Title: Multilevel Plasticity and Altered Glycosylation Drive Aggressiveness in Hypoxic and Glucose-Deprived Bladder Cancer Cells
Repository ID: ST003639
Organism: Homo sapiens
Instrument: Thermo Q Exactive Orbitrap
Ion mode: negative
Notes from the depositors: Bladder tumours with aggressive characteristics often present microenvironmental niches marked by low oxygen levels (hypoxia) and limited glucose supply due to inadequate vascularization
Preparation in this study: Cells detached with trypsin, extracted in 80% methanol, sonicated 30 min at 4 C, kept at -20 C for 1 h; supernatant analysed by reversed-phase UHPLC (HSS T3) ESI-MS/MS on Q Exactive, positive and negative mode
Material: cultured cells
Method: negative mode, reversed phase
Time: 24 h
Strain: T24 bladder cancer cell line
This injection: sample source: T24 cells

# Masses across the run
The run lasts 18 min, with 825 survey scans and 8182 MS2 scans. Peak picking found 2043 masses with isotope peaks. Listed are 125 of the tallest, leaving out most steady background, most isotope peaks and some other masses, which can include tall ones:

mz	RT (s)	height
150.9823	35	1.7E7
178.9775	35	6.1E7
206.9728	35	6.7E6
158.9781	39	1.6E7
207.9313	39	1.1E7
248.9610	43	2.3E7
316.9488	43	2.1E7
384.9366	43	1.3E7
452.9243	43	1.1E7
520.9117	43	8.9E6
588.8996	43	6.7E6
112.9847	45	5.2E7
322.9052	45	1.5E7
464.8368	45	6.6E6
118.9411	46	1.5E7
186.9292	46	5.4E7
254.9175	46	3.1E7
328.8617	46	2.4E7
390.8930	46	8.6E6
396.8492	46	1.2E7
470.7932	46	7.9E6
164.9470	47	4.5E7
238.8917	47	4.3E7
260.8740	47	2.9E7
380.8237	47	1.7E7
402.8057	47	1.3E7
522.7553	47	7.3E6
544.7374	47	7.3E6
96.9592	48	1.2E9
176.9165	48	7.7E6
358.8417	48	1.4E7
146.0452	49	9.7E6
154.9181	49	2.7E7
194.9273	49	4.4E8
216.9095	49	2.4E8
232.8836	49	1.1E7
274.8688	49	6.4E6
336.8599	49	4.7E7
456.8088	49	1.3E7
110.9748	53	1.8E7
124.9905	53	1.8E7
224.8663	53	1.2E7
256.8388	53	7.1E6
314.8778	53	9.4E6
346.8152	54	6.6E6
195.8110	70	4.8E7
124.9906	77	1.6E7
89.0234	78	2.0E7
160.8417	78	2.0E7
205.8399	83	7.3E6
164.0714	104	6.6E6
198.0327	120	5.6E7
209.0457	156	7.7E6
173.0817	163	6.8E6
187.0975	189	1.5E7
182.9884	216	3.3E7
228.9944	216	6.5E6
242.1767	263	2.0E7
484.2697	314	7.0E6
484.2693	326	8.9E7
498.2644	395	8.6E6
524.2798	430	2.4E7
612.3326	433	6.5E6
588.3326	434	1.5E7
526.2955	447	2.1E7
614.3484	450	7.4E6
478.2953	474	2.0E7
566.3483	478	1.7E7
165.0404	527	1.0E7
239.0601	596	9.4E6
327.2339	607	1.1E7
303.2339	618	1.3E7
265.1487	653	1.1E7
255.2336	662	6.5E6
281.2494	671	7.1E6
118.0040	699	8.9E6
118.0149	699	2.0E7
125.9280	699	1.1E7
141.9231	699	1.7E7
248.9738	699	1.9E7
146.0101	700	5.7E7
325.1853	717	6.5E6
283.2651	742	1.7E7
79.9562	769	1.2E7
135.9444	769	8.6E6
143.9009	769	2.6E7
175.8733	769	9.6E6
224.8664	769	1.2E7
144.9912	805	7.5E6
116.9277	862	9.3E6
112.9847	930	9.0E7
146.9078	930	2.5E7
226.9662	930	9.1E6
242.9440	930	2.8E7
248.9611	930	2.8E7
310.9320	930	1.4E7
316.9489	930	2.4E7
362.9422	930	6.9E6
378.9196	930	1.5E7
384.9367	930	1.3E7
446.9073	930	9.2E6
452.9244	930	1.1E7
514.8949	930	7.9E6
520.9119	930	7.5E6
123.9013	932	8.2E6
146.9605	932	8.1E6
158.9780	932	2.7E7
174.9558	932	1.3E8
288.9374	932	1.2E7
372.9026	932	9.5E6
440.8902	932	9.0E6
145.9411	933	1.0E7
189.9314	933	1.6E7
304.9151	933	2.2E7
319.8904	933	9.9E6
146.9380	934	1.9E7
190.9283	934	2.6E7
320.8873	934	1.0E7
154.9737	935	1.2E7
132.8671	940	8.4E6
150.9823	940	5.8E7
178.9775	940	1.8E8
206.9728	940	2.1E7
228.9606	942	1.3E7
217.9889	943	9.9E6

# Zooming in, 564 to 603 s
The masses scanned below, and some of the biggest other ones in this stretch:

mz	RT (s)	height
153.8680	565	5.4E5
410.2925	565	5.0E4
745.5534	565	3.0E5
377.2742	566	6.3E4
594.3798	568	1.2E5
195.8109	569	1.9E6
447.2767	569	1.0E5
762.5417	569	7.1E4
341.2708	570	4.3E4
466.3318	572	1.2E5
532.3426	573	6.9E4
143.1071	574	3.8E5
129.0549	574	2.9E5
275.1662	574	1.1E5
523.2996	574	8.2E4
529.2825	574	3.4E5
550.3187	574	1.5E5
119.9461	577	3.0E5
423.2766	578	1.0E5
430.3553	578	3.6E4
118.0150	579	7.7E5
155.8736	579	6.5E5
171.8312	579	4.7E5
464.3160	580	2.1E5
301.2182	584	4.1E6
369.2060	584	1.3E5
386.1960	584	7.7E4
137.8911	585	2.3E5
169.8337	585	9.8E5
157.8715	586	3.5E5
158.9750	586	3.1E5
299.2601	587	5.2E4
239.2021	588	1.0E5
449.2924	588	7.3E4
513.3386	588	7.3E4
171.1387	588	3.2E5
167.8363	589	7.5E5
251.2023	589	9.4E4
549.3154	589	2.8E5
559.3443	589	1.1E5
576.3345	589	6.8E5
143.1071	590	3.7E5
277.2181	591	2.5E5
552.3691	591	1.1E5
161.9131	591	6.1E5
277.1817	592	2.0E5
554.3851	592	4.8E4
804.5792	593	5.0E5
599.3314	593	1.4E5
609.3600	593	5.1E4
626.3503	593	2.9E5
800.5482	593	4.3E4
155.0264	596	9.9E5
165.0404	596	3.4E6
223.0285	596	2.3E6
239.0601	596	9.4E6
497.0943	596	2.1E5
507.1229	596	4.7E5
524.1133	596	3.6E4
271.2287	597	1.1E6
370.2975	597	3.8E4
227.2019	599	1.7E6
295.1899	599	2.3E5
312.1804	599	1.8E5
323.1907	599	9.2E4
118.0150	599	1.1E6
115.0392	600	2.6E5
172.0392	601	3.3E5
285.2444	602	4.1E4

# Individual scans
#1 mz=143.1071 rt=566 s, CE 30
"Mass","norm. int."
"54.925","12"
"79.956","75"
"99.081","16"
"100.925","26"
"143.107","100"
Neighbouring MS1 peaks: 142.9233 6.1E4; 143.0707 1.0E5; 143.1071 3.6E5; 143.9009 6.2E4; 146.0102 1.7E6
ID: Likely inorganic or metal-containing ion. A better scan would help confirm this. Confidence 0.78.

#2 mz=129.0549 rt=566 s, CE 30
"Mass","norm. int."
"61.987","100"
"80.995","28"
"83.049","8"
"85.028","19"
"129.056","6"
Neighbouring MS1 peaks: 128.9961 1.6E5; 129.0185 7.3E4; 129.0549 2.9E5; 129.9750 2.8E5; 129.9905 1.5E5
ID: Ion formula probably C6H9O3-. Much of the strong signal is not assigned to this ion. The spectrum may be mixed.

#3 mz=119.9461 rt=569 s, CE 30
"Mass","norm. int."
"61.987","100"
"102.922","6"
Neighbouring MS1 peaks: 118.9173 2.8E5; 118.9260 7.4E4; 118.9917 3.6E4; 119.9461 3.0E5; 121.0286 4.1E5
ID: Likely inorganic or metal-containing ion. Confidence 0.65.

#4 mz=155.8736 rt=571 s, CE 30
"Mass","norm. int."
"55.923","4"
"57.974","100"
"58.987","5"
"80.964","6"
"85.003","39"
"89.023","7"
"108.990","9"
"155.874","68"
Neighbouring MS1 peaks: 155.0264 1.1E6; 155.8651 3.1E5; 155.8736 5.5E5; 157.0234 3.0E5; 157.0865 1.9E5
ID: Likely inorganic or metal-containing ion. A better scan would help confirm this. Confidence 0.78.

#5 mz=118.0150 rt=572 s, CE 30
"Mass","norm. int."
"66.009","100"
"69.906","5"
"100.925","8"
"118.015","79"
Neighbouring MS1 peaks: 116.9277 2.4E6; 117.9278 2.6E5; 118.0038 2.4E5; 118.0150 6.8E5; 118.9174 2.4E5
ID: Ion formula C3H4NO4-; adduct and structure open. A better scan would help confirm this.

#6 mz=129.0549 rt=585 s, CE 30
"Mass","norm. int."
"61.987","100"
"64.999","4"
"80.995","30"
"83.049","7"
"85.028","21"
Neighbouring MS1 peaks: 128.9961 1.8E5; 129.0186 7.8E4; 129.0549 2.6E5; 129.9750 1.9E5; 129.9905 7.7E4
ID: Ion formula probably C6H9O3-. A better scan would help confirm this. Much of the strong signal is not assigned to this ion. The spectrum may be mixed.

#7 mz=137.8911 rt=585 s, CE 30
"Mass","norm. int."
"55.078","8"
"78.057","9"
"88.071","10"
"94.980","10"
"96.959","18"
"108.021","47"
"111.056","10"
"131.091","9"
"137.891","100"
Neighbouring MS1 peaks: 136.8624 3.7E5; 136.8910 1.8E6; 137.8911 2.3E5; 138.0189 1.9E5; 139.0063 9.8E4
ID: No formula scored well. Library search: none. The spectrum may be mixed.

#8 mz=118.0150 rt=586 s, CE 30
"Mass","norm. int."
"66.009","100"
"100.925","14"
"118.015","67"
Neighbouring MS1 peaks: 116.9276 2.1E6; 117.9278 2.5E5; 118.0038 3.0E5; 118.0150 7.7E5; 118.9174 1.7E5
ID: Ion formula probably C3H4NO4-. A better scan would help confirm this.

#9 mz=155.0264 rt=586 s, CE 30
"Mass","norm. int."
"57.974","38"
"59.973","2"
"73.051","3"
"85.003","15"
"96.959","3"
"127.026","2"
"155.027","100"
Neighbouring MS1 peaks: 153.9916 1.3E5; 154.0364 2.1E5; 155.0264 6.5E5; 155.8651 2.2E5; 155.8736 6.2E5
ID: Likely inorganic or metal-containing ion. Confidence 0.80.

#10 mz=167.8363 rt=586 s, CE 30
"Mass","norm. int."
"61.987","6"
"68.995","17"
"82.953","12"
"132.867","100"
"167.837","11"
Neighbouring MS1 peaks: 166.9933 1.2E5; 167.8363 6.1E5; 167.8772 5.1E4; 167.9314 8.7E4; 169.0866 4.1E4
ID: Likely inorganic or metal-containing ion. Confidence 0.80.

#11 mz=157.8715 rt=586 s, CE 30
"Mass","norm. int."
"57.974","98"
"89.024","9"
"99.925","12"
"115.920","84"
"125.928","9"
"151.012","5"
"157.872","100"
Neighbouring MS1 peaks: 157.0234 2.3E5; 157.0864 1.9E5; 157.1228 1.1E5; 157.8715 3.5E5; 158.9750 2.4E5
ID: Likely inorganic or metal-containing ion. Confidence 0.80. The spectrum may be mixed.

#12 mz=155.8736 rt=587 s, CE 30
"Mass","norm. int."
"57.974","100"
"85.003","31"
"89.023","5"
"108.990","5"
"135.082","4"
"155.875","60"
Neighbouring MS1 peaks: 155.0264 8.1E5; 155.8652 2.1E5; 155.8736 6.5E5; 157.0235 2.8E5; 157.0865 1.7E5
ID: Likely inorganic or metal-containing ion. A better scan would help confirm this. Confidence 0.78.

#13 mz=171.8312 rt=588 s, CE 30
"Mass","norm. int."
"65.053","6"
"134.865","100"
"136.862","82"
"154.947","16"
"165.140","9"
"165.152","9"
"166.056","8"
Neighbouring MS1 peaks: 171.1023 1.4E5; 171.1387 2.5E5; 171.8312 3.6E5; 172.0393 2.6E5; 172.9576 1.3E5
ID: Likely inorganic or metal-containing ion. A better scan would help confirm this. Confidence 0.78. The spectrum may be mixed.

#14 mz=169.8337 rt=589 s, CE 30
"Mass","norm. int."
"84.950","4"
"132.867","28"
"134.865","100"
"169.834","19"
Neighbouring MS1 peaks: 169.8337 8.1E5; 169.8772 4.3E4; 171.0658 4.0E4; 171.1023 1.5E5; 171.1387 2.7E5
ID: Likely inorganic or metal-containing ion. A better scan would help confirm this. Confidence 0.78.

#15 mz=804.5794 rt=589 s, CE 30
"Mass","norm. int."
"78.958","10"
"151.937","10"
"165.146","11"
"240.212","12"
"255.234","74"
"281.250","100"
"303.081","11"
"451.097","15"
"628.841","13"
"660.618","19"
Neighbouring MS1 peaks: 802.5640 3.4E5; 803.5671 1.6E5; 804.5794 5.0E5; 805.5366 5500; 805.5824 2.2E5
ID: Likely the lipid PC 34:1 (C42H82NO8P, [M+HCOO]-). Confidence 0.85.
Assigned peaks:
m/z 255.234 C16H31O2-
m/z 281.250 C18H33O2-
m/z 303.081 C16H16O4P-

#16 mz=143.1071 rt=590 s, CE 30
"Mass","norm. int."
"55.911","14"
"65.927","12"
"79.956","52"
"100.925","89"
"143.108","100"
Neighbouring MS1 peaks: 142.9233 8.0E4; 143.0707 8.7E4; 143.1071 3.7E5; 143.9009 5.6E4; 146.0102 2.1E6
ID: Likely inorganic or metal-containing ion. A better scan would help confirm this. Confidence 0.78.

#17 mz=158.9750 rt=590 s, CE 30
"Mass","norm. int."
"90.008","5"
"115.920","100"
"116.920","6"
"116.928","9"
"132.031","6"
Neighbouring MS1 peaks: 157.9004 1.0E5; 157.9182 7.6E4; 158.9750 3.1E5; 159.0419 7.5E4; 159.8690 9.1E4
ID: Likely inorganic or metal-containing ion. Confidence 0.80.

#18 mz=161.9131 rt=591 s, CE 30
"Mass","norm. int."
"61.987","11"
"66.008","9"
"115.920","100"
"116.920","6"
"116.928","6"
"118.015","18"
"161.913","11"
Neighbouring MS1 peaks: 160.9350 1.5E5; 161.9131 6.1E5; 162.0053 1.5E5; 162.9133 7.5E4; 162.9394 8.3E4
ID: Likely inorganic or metal-containing ion. Confidence 0.80.

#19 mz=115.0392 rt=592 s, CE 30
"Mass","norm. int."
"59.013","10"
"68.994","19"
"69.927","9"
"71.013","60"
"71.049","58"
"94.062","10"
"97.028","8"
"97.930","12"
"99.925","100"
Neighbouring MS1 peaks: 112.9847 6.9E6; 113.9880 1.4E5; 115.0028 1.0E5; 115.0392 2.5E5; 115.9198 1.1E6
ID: Ion formula C5H7O3-; adduct and structure open. The spectrum may be mixed.

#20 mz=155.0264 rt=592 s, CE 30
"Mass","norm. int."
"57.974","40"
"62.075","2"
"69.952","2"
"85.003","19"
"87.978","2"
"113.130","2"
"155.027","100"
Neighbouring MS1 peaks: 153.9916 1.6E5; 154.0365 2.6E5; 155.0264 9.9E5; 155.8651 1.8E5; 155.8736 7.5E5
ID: Likely inorganic or metal-containing ion. A better scan would help confirm this. Confidence 0.78.

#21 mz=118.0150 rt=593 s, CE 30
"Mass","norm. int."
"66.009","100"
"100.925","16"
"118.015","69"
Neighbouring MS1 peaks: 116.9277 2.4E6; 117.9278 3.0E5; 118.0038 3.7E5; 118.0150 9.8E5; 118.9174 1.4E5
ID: Ion formula probably C3H4NO4-. A better scan would help confirm this.

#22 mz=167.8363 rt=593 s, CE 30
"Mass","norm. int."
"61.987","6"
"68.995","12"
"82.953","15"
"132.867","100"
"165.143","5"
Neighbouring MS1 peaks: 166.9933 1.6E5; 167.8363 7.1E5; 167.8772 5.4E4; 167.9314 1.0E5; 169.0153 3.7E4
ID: Likely inorganic or metal-containing ion. Confidence 0.80.

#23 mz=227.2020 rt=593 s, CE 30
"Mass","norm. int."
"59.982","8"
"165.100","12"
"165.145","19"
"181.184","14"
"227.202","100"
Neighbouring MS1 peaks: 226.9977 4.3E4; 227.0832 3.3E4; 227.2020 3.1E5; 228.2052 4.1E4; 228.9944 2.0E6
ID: Ion formula probably C14H27O2-.

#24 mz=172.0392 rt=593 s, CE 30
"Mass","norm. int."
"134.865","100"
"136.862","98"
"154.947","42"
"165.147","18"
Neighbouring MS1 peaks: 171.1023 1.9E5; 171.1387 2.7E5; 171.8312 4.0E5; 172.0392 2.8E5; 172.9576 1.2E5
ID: Likely inorganic or metal-containing ion. Confidence 0.80. The spectrum may be mixed.

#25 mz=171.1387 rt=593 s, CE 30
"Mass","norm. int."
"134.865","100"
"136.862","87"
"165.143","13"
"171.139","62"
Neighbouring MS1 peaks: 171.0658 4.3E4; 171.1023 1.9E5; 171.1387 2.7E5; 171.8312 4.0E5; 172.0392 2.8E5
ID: Ion formula probably C10H19O2-. A better scan would help confirm this. Much of the strong signal is not assigned to this ion. The spectrum may be mixed.

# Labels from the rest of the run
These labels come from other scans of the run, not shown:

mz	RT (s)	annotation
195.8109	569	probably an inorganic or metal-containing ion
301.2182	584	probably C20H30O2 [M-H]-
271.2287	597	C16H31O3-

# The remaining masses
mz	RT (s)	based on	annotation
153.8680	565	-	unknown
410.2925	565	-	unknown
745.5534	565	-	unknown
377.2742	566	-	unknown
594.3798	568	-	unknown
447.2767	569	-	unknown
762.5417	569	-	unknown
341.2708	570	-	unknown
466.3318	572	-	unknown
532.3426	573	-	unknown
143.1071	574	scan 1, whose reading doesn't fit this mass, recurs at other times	unknown (perhaps background, or a peak's tail)
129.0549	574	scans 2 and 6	tentatively C6H9O3- (the spectrum may be mixed)
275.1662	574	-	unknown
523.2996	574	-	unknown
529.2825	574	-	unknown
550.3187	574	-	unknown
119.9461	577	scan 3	probably an inorganic or metal-containing ion
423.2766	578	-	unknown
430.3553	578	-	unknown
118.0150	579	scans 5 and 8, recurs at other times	probably C3H4NO4- (perhaps background, or a peak's tail)
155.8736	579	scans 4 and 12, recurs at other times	probably an inorganic or metal-containing ion (perhaps background, or a peak's tail)
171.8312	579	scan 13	probably an inorganic or metal-containing ion
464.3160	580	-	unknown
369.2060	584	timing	probably [M-H+HCOONa]- of the molecule that gives 301.2182 (C20H30O2)
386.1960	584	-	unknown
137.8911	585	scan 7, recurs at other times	unknown (perhaps background, or a peak's tail)
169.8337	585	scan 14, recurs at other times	probably an inorganic or metal-containing ion (perhaps background, or a peak's tail)
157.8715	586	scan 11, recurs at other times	probably an inorganic or metal-containing ion (perhaps background, or a peak's tail)
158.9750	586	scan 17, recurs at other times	probably an inorganic or metal-containing ion (perhaps background, or a peak's tail)
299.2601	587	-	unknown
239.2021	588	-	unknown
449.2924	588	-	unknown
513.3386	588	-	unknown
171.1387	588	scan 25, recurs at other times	tentatively C10H19O2- (the spectrum may be mixed) (perhaps background, or a peak's tail)
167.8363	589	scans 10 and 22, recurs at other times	probably an inorganic or metal-containing ion (perhaps background, or a peak's tail)
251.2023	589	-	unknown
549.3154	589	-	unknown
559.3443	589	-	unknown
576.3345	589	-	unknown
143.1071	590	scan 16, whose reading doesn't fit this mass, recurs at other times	unknown (perhaps background, or a peak's tail)
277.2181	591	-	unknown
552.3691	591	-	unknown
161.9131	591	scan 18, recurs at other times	probably an inorganic or metal-containing ion (perhaps background, or a peak's tail)
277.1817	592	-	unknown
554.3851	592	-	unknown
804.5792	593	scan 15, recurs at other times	likely PC 34:1, C42H82NO8P [M+HCOO]- (perhaps background, or a peak's tail)
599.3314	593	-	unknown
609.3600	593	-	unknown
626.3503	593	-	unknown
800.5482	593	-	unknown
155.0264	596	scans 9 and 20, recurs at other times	probably an inorganic or metal-containing ion (perhaps background, or a peak's tail)
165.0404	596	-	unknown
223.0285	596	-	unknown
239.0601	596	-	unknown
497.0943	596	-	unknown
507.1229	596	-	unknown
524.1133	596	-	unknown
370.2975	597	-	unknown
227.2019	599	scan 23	tentatively C14H27O2-
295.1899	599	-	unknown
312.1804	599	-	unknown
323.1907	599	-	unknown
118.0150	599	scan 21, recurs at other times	tentatively C3H4NO4- (perhaps background, or a peak's tail)
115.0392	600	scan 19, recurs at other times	probably C5H7O3- (the spectrum may be mixed) (perhaps background, or a peak's tail)
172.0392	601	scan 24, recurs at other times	probably an inorganic or metal-containing ion (perhaps background, or a peak's tail)
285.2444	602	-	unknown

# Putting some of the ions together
- At 584 s, 2 masses probably come from one molecule, C20H30O2: 301.2182 [M-H]- and 369.2060 [M-H+HCOONa]-.